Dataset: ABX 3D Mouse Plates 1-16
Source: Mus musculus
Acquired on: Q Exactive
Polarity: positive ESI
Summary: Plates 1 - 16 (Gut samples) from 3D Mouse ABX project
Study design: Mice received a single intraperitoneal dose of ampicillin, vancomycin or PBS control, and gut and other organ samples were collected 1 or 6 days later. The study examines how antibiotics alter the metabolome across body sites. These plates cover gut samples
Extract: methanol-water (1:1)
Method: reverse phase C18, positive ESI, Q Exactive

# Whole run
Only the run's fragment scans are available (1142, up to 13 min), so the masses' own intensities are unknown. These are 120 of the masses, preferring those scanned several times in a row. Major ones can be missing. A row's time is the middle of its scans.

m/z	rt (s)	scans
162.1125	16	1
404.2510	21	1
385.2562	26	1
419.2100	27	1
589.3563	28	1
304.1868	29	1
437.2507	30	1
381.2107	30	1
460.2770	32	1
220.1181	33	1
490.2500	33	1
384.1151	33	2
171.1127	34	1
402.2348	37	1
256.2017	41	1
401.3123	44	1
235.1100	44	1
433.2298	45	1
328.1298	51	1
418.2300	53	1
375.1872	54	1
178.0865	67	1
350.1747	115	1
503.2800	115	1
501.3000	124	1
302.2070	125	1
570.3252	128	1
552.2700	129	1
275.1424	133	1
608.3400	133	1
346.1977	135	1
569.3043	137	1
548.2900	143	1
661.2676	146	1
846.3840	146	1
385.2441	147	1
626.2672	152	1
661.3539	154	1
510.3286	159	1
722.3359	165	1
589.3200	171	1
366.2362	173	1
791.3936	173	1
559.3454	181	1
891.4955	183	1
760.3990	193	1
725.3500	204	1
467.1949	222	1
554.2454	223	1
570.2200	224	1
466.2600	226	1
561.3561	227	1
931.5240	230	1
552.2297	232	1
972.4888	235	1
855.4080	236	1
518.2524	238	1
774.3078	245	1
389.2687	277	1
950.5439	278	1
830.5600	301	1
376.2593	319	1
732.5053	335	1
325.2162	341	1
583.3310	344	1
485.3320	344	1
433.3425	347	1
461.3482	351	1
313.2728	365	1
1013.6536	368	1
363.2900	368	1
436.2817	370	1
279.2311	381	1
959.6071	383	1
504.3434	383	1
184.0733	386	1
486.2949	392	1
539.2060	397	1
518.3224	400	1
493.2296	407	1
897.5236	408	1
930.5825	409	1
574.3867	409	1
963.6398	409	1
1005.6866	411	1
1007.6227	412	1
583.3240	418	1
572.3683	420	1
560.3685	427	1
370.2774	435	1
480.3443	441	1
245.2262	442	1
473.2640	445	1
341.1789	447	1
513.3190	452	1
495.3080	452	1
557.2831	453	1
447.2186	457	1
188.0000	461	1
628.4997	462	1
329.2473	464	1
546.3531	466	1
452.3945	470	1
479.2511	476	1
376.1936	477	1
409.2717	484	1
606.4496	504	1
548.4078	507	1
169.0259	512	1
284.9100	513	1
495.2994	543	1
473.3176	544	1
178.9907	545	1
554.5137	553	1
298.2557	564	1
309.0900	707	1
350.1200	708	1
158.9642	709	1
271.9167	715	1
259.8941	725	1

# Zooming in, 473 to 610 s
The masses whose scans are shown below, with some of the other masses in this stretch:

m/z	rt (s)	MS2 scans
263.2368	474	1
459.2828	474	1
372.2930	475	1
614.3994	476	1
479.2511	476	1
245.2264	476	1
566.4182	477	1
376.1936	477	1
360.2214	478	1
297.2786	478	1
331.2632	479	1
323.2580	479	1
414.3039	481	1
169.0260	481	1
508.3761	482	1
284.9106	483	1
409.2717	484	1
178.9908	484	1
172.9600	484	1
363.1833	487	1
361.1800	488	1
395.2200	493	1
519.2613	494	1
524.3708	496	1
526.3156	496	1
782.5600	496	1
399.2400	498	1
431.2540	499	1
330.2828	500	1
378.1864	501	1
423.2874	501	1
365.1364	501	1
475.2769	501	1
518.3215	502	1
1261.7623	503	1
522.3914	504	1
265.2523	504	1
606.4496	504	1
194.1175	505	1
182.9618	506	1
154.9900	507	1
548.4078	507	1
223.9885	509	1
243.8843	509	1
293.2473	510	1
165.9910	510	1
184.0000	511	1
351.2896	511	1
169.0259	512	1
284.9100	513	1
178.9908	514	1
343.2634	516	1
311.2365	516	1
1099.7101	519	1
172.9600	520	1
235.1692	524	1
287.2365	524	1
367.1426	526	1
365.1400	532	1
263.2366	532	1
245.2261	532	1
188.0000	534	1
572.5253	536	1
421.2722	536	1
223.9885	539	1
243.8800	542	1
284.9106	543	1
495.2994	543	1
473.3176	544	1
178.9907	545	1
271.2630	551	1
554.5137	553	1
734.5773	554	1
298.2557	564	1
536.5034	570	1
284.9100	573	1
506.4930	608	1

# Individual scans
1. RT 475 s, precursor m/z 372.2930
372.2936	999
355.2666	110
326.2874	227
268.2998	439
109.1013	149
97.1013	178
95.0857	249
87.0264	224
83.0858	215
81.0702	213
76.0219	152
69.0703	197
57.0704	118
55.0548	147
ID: Ion C21H42NO2S+, likely [M+H]+ of C21H41NO2S; structure open. Estimated probability 0.92. Likely class: Carboxylic acids and derivatives.
Structure candidates for C21H41NO2S [M+H]+, most likely first: CCCCCCCCCCCCCCCCCC1NC(C(=O)O)CS1 (in silico), p=20%; something else, p=80%
Annotated peaks: 372.2936 = C21H42NO2S+ (precursor); 355.2666 = C21H39O2S+ (loss of NH3); 326.2874 = C20H40NS+ (loss of CH2O2); 268.2998 = C18H38N+ (loss of C3H4O2S); 109.1013 = C8H13+; 97.1013 = C7H13+; 95.0857 = C7H11+; 87.0264 = C4H7S+; 83.0858 = C6H11+; 81.0702 = C6H9+; 76.0219 = C2H6NS+; 69.0703 = C5H9+; 57.0704 = C4H9+; 55.0548 = C4H7+

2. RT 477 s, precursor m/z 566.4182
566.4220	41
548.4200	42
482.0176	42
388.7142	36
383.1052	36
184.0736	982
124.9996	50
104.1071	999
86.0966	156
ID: [M+H]+ of LPC 21:0, C29H60NO7P (rule-based lipid annotation).
Annotated peaks: 566.4220 = C29H61NO7P+ (precursor); 184.0736 = C5H15NO4P+; 124.9996 = C2H6O4P+; 104.1071 = C5H14NO+; 86.0966 = C5H12N+

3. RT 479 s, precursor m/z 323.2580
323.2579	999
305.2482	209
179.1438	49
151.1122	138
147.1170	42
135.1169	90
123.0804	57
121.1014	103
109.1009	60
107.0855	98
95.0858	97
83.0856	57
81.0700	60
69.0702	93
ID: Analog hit: FA 20:4 | [M+H]+ | delta +18.0106 | +H2O. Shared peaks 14, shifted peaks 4. That gives C20H35O3+. The scaffold is a hypothesis.
Annotated peaks: 323.2579 = C20H35O3+ (precursor); 305.2482 = C20H33O2+ (loss of H2O); 179.1438 = C12H19O+ (loss of C8H16O2); 151.1122 = C10H15O+ (loss of C10H20O2); 147.1170 = C11H15+ (loss of C9H20O3); 135.1169 = C10H15+ (loss of C10H20O3); 123.0804 = C8H11O+; 121.1014 = C9H13+; 109.1009 = C8H13+; 107.0855 = C8H11+; 95.0858 = C7H11+; 83.0856 = C6H11+; 81.0700 = C6H9+; 69.0702 = C5H9+

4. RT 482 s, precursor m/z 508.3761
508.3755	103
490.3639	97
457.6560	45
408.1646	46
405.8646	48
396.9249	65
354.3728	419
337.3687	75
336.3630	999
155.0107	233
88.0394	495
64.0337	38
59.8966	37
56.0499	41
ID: A weak lead: LPE O-21:1, C26H54NO6P, [M+H]+. Estimated probability 0.78.
Annotated peaks: 508.3755 = C26H55NO6P+ (precursor); 490.3639 = C26H53NO5P+ (loss of H2O); 354.3728 = C23H48NO+ (loss of C3H7O5P); 336.3630 = C23H46N+ (loss of C3H9O6P); 155.0107 = C3H8O5P+; 88.0394 = C3H6NO2+; 56.0499 = C3H6N+

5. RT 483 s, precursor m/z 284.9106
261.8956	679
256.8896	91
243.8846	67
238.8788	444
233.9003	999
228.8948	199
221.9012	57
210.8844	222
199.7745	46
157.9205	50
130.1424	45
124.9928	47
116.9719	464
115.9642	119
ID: Reads as inorganic or metal-containing ion. Estimated probability 0.80.

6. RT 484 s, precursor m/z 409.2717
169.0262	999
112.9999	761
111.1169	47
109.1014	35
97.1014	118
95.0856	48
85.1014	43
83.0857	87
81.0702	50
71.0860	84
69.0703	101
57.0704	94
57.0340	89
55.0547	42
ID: Ion C20H42O6P+, likely [M+H]+ of C20H41O6P; structure open. Estimated probability 0.90.
Structure candidates for C20H41O6P [M+H]+, most likely first: CCCCCCCCCCCCCCCC1OCC(COP(=O)(O)OC)O1 (in silico), p=19%; something else, p=81%
Annotated peaks: 169.0262 = C4H10O5P+; 112.9999 = CH6O4P+; 111.1169 = C8H15+; 97.1014 = C7H13+; 95.0856 = C7H11+; 85.1014 = C6H13+; 83.0857 = C6H11+; 81.0702 = C6H9+; 71.0860 = C5H11+; 69.0703 = C5H9+; 57.0704 = C4H9+; 57.0340 = C3H5O+; 55.0547 = C4H7+

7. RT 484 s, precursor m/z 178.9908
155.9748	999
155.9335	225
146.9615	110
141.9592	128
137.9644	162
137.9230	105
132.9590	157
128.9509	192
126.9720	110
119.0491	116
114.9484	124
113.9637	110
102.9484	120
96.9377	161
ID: Reads as inorganic or metal-containing ion. Estimated probability 0.80.

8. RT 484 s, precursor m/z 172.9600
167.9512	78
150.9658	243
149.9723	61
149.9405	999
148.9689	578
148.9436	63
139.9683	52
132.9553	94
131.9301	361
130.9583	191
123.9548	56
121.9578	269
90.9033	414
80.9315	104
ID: Reads as inorganic or metal-containing ion. Estimated probability 0.80.

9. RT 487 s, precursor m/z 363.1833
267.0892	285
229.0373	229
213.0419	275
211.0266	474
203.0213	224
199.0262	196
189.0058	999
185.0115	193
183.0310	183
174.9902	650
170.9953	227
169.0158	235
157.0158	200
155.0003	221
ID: Reads as metal adduct ion. Estimated probability 0.92.

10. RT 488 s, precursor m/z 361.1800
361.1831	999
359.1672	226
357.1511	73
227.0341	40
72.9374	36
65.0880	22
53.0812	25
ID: Reads as iron adduct ion (FeC18H31N3O+). This scan alone may not settle the call. Estimated probability 0.77.

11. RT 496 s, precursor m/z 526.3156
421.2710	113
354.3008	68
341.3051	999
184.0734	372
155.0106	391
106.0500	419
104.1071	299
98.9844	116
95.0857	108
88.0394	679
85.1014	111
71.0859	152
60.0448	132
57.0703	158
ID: A weak lead: LPS 18:0, C24H48NO9P, [M+H]+. Estimated probability 0.92.
Annotated peaks: 421.2710 = C21H42O6P+ (loss of C3H7NO3); 354.3008 = C21H40NO3+ (loss of C3H9O6P); 341.3051 = C21H41O3+ (loss of C3H8NO6P); 184.0734 = C5H15NO4P+; 155.0106 = C3H8O5P+; 106.0500 = C3H8NO3+; 104.1071 = C5H14NO+; 98.9844 = H4O4P+; 95.0857 = C7H11+; 88.0394 = C3H6NO2+; 85.1014 = C6H13+; 71.0859 = C5H11+; 60.0448 = C2H6NO+; 57.0703 = C4H9+

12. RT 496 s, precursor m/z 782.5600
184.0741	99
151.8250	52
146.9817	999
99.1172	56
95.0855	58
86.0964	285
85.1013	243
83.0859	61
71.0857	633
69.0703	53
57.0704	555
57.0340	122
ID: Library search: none. Formula: undetermined. By mass alone: 99.1172 C7H15+, 95.0855 C7H11+, 86.0964 C5H12N+, 85.1013 C6H13+, 83.0859 C6H11+, 71.0857 C5H11+, 69.0703 C5H9+, 57.0704 C4H9+, 57.0340 C3H5O+.

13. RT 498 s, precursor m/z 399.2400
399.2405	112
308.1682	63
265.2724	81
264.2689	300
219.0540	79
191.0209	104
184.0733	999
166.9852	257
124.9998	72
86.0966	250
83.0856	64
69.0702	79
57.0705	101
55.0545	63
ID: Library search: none. Formula: undetermined. By mass alone: 86.0966 C5H12N+, 83.0856 C6H11+, 69.0702 C5H9+, 57.0705 C4H9+, 55.0545 C4H7+.

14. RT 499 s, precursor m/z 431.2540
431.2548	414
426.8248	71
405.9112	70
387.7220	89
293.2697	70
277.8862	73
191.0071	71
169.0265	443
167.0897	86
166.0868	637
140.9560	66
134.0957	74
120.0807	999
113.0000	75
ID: Tentative composition C24H35N2O5+. This scan alone may not settle the call. Estimated probability 0.83.
Annotated peaks: 431.2548 = C24H35N2O5+ (precursor); 166.0868 = C9H12NO2+; 134.0957 = C9H12N+; 120.0807 = C8H10N+

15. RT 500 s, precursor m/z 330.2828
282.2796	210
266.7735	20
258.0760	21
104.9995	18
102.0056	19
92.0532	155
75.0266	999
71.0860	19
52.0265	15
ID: Ion C19H40NOS+, likely [M+H]+ of C19H39NOS; structure open. Estimated probability 0.96.
Annotated peaks: 282.2796 = C18H36NO+ (loss of CH4S); 92.0532 = C3H10NS+; 75.0266 = C3H7S+

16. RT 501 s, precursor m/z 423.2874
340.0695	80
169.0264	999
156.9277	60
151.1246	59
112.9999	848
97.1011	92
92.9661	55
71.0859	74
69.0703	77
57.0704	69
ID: Ion C21H44O6P+, likely [M+H]+ of C21H43O6P; structure open. This scan alone may not settle the call. Estimated probability 0.79.
Annotated peaks: 169.0264 = C4H10O5P+; 112.9999 = CH6O4P+; 97.1011 = C7H13+; 71.0859 = C5H11+; 69.0703 = C5H9+; 57.0704 = C4H9+

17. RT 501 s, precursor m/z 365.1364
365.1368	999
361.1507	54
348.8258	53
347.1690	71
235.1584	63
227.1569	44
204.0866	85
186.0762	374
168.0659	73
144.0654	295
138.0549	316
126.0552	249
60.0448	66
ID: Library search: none. Ranked ion formulas (unconfirmed): C14H25N2O7S+, score 0.10. By mass alone: 168.0659 C8H10NO3+, 144.0654 C6H10NO3+, 138.0549 C7H8NO2+, 126.0552 C6H8NO2+, 60.0448 C2H6NO+.

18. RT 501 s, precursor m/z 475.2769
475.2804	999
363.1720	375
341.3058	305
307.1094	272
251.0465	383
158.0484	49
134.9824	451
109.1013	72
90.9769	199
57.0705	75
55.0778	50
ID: Tentatively CCCCCCCCCCCCCCCCCC(=O)OCC(O)COP(=O)(O)OC or a related isomer (C22H45O7P, [M+Na]+).

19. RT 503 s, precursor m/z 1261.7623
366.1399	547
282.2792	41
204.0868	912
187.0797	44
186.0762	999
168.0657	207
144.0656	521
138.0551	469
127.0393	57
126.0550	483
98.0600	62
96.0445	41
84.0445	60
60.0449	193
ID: Tentative composition C60H113N2O25+. This ion alone may not settle the call. Estimated probability 0.61.
Annotated peaks: 366.1399 = C14H24NO10+; 282.2792 = C18H36NO+; 204.0868 = C8H14NO5+; 186.0762 = C8H12NO4+; 168.0657 = C8H10NO3+; 144.0656 = C6H10NO3+; 138.0551 = C7H8NO2+; 127.0393 = C6H7O3+; 126.0550 = C6H8NO2+; 98.0600 = C5H8NO+; 96.0445 = C5H6NO+; 84.0445 = C4H6NO+; 60.0449 = C2H6NO+

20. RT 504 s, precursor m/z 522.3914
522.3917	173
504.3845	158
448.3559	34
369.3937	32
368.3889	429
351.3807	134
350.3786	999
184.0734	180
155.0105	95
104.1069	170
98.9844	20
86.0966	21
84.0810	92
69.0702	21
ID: A weak lead: LPE O-22:1, C27H56NO6P, [M+H]+. Estimated probability 0.87.
Annotated peaks: 522.3917 = C27H57NO6P+ (precursor); 368.3889 = C24H50NO+ (loss of C3H7O5P); 350.3786 = C24H48N+ (loss of C3H9O6P); 184.0734 = C5H15NO4P+; 155.0105 = C3H8O5P+; 104.1069 = C5H14NO+; 84.0810 = C5H10N+

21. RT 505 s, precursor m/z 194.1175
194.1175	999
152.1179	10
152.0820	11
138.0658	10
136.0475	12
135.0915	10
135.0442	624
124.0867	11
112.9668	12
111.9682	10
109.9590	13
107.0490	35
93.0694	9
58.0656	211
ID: Tentatively (4-carboxyphenyl)methyl-trimethylazanium, C[N+](C)(C)Cc1ccc(C(=O)O)cc1 (C11H16NO2, [M]+). Estimated probability 0.58.
Structure candidates for C11H16NO2 [M]+, most likely first: (4-carboxyphenyl)methyl-trimethylazanium, C[N+](C)(C)Cc1ccc(C(=O)O)cc1, p=58%; (3-carboxyphenyl)methyl-trimethylazanium, C[N+](C)(C)Cc1cccc(C(=O)O)c1, p=6%; something else, p=36%
Annotated peaks: 194.1175 = C11H16NO2+ (precursor); 135.0442 = C8H7O2+ (loss of C3H9N); 107.0490 = C7H7O+ (loss of C4H9NO); 58.0656 = C3H8N+ (loss of C8H8O2)

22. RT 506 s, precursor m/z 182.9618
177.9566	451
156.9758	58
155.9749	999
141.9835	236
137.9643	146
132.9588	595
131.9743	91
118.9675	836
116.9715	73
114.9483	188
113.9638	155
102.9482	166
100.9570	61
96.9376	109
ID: Reads as inorganic or metal-containing ion. Estimated probability 0.80.

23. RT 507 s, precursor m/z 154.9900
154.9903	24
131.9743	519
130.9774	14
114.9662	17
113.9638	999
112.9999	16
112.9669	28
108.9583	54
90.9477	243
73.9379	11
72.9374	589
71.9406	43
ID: Reads as inorganic or metal-containing ion. Estimated probability 0.80.

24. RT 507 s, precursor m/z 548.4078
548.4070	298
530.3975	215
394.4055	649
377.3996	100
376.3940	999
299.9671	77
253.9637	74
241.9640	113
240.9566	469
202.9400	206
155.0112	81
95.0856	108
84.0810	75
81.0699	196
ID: Likely the lipid LPE O-24:2 (C29H58NO6P, [M+H]+). This scan alone may not settle the call. Estimated probability 0.86.
Annotated peaks: 548.4070 = C29H59NO6P+ (precursor); 530.3975 = C29H57NO5P+ (loss of H2O); 394.4055 = C26H52NO+ (loss of C3H7O5P); 376.3940 = C26H50N+ (loss of C3H9O6P); 155.0112 = C3H8O5P+; 95.0856 = C7H11+; 84.0810 = C5H10N+; 81.0699 = C6H9+

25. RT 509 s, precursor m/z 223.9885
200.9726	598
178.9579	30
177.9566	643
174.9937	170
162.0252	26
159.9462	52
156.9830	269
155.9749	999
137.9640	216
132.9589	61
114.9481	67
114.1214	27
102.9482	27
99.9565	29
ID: Reads as inorganic or metal-containing ion. Estimated probability 0.80.

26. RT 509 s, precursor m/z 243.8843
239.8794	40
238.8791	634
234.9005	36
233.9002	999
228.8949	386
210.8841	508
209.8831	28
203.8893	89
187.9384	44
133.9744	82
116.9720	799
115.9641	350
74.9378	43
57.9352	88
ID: Reads as inorganic or metal-containing ion. Estimated probability 0.80.

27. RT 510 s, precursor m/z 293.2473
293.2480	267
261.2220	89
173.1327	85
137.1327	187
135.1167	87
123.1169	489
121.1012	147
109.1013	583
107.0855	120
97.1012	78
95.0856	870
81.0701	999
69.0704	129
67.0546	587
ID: A weak lead: FA 18:3 methyl ester, C19H32O2, [M+H]+. Estimated probability 0.59.
Annotated peaks: 293.2480 = C19H33O2+ (precursor); 261.2220 = C18H29O+ (loss of CH4O); 137.1327 = C10H17+ (loss of C9H16O2); 135.1167 = C10H15+ (loss of C9H18O2); 123.1169 = C9H15+ (loss of C10H18O2); 121.1012 = C9H13+ (loss of C10H20O2); 109.1013 = C8H13+ (loss of C11H20O2); 107.0855 = C8H11+ (loss of C11H22O2); 97.1012 = C7H13+ (loss of C12H20O2); 95.0856 = C7H11+ (loss of C12H22O2); 81.0701 = C6H9+; 69.0704 = C5H9+; 67.0546 = C5H7+

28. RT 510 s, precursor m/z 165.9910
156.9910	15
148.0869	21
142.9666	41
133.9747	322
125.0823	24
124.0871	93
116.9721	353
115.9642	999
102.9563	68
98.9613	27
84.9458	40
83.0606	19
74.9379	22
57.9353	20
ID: Reads as inorganic or metal-containing ion. Estimated probability 0.80.

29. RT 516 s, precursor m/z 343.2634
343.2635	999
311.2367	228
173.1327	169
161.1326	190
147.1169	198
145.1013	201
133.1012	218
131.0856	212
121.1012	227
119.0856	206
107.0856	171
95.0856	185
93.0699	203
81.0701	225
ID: Level 3: related to FA 22:6, with +CH2 (+14.0157 Da). (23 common, 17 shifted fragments) Likely C23H34O2, observed as [M+H]+. Suggests one more CH2 (methylated form or homolog). The formula is firmer than the structure.
Annotated peaks: 343.2635 = C23H35O2+ (precursor); 311.2367 = C22H31O+ (loss of CH4O); 173.1327 = C13H17+ (loss of C10H18O2); 161.1326 = C12H17+ (loss of C11H18O2); 147.1169 = C11H15+ (loss of C12H20O2); 145.1013 = C11H13+ (loss of C12H22O2); 133.1012 = C10H13+; 131.0856 = C10H11+; 121.1012 = C9H13+; 119.0856 = C9H11+; 107.0856 = C8H11+; 95.0856 = C7H11+; 93.0699 = C7H9+; 81.0701 = C6H9+

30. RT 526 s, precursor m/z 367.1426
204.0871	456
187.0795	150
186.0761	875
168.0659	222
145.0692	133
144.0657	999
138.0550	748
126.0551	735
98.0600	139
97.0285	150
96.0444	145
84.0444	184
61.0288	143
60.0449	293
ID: Ion C14H24NO10+, likely [M+H-H2O]+ of C14H25NO11; structure open. Estimated probability 0.87. Likely class: Organooxygen compounds. The selected precursor is its M+1 isotope peak.

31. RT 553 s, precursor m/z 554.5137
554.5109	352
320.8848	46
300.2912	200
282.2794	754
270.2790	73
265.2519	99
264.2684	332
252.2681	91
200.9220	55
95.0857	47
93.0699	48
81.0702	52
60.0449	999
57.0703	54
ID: The ion is C34H68NO4+. Estimated probability 1.00.
Annotated peaks: 554.5109 = C34H68NO4+ (precursor); 300.2912 = C18H38NO2+; 282.2794 = C18H36NO+; 270.2790 = C17H36NO+; 265.2519 = C18H33O+; 264.2684 = C18H34N+; 252.2681 = C17H34N+; 95.0857 = C7H11+; 93.0699 = C7H9+; 81.0702 = C6H9+; 60.0449 = C2H6NO+; 57.0703 = C4H9+

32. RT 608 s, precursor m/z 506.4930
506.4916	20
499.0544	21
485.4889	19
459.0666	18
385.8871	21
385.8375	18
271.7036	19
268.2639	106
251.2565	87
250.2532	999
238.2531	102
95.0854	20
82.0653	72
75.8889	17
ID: Ion C33H64NO2+, likely [M+H-H2O]+ of C33H65NO3; structure open. Estimated probability 0.98. Likely class: Sphingolipids.
Annotated peaks: 506.4916 = C33H64NO2+ (precursor); 268.2639 = C17H34NO+; 250.2532 = C17H32N+; 238.2531 = C16H32N+; 82.0653 = C5H8N+

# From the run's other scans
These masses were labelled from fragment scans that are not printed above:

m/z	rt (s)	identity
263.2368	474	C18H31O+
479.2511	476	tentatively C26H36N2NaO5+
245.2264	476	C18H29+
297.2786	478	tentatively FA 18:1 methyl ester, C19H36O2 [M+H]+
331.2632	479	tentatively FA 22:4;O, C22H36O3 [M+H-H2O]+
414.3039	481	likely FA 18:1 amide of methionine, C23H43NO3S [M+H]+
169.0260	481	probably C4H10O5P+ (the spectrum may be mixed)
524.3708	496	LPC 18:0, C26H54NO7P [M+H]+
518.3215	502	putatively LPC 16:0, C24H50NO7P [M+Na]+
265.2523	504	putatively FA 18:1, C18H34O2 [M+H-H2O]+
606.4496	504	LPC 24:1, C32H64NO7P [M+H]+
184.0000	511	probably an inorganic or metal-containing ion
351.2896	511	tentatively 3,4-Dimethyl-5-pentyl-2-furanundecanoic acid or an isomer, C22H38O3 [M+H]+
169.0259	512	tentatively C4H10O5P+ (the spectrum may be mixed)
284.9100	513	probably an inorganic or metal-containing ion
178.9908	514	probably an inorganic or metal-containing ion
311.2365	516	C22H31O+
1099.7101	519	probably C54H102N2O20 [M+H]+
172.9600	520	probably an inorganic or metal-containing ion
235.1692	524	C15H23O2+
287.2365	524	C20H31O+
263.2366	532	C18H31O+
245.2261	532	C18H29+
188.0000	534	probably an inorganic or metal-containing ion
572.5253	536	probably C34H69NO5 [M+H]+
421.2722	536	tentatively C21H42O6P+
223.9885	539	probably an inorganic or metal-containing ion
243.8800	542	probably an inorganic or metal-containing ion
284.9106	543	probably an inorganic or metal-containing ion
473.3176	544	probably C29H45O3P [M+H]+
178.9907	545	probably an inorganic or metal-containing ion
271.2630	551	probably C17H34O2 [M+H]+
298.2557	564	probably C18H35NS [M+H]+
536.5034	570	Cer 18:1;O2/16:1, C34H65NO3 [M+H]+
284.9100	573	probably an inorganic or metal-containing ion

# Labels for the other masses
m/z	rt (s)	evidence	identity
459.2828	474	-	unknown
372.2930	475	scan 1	probably C21H41NO2S [M+H]+
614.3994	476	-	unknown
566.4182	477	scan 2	LPC 21:0, C29H60NO7P [M+H]+
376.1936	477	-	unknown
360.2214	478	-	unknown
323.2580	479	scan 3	C20H35O3+
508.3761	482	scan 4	tentatively LPE O-21:1, C26H54NO6P [M+H]+
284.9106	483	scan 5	probably an inorganic or metal-containing ion
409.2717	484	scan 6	probably C20H41O6P [M+H]+
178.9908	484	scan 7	probably an inorganic or metal-containing ion
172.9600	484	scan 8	probably an inorganic or metal-containing ion
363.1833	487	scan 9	probably a metal adduct ion
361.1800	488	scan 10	probably an iron adduct ion
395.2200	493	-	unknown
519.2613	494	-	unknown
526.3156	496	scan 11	tentatively LPS 18:0, C24H48NO9P [M+H]+
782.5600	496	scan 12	unknown
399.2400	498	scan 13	unknown
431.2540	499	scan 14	tentatively C24H35N2O5+
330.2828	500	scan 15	probably C19H39NOS [M+H]+
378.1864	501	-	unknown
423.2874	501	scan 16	probably C21H43O6P [M+H]+
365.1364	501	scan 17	unknown
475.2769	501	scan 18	tentatively CCCCCCCCCCCCCCCCCC(=O)OCC(O)COP(=O)(O)OC or an isomer, C22H45O7P [M+Na]+
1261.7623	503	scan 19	tentatively C60H113N2O25+
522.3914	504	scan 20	tentatively LPE O-22:1, C27H56NO6P [M+H]+
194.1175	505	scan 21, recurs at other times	tentatively (4-carboxyphenyl)methyl-trimethylazanium, C11H16NO2 [M]+, usually a lab contaminant (perhaps background, or a peak's tail)
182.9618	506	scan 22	probably an inorganic or metal-containing ion
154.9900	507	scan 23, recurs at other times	probably an inorganic or metal-containing ion (perhaps background, or a peak's tail)
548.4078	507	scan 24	likely LPE O-24:2, C29H58NO6P [M+H]+
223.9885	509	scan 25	probably an inorganic or metal-containing ion
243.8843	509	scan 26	probably an inorganic or metal-containing ion
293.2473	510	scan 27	tentatively FA 18:3 methyl ester, C19H32O2 [M+H]+
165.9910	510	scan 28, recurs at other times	probably an inorganic or metal-containing ion (perhaps background, or a peak's tail)
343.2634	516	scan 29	probably C23H34O2 [M+H]+
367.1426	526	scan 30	perhaps an isotope peak of C14H24NO10+
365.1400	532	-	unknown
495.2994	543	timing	probably [M+Na]+ of the molecule that gives 473.3176 (C29H45O3P)
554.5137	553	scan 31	C34H68NO4+
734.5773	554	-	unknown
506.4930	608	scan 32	probably C33H65NO3 [M+H-H2O]+

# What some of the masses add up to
- At 544 s, 2 masses probably come from one molecule, C29H45O3P: 473.3176 [M+H]+ and 495.2994 [M+Na]+.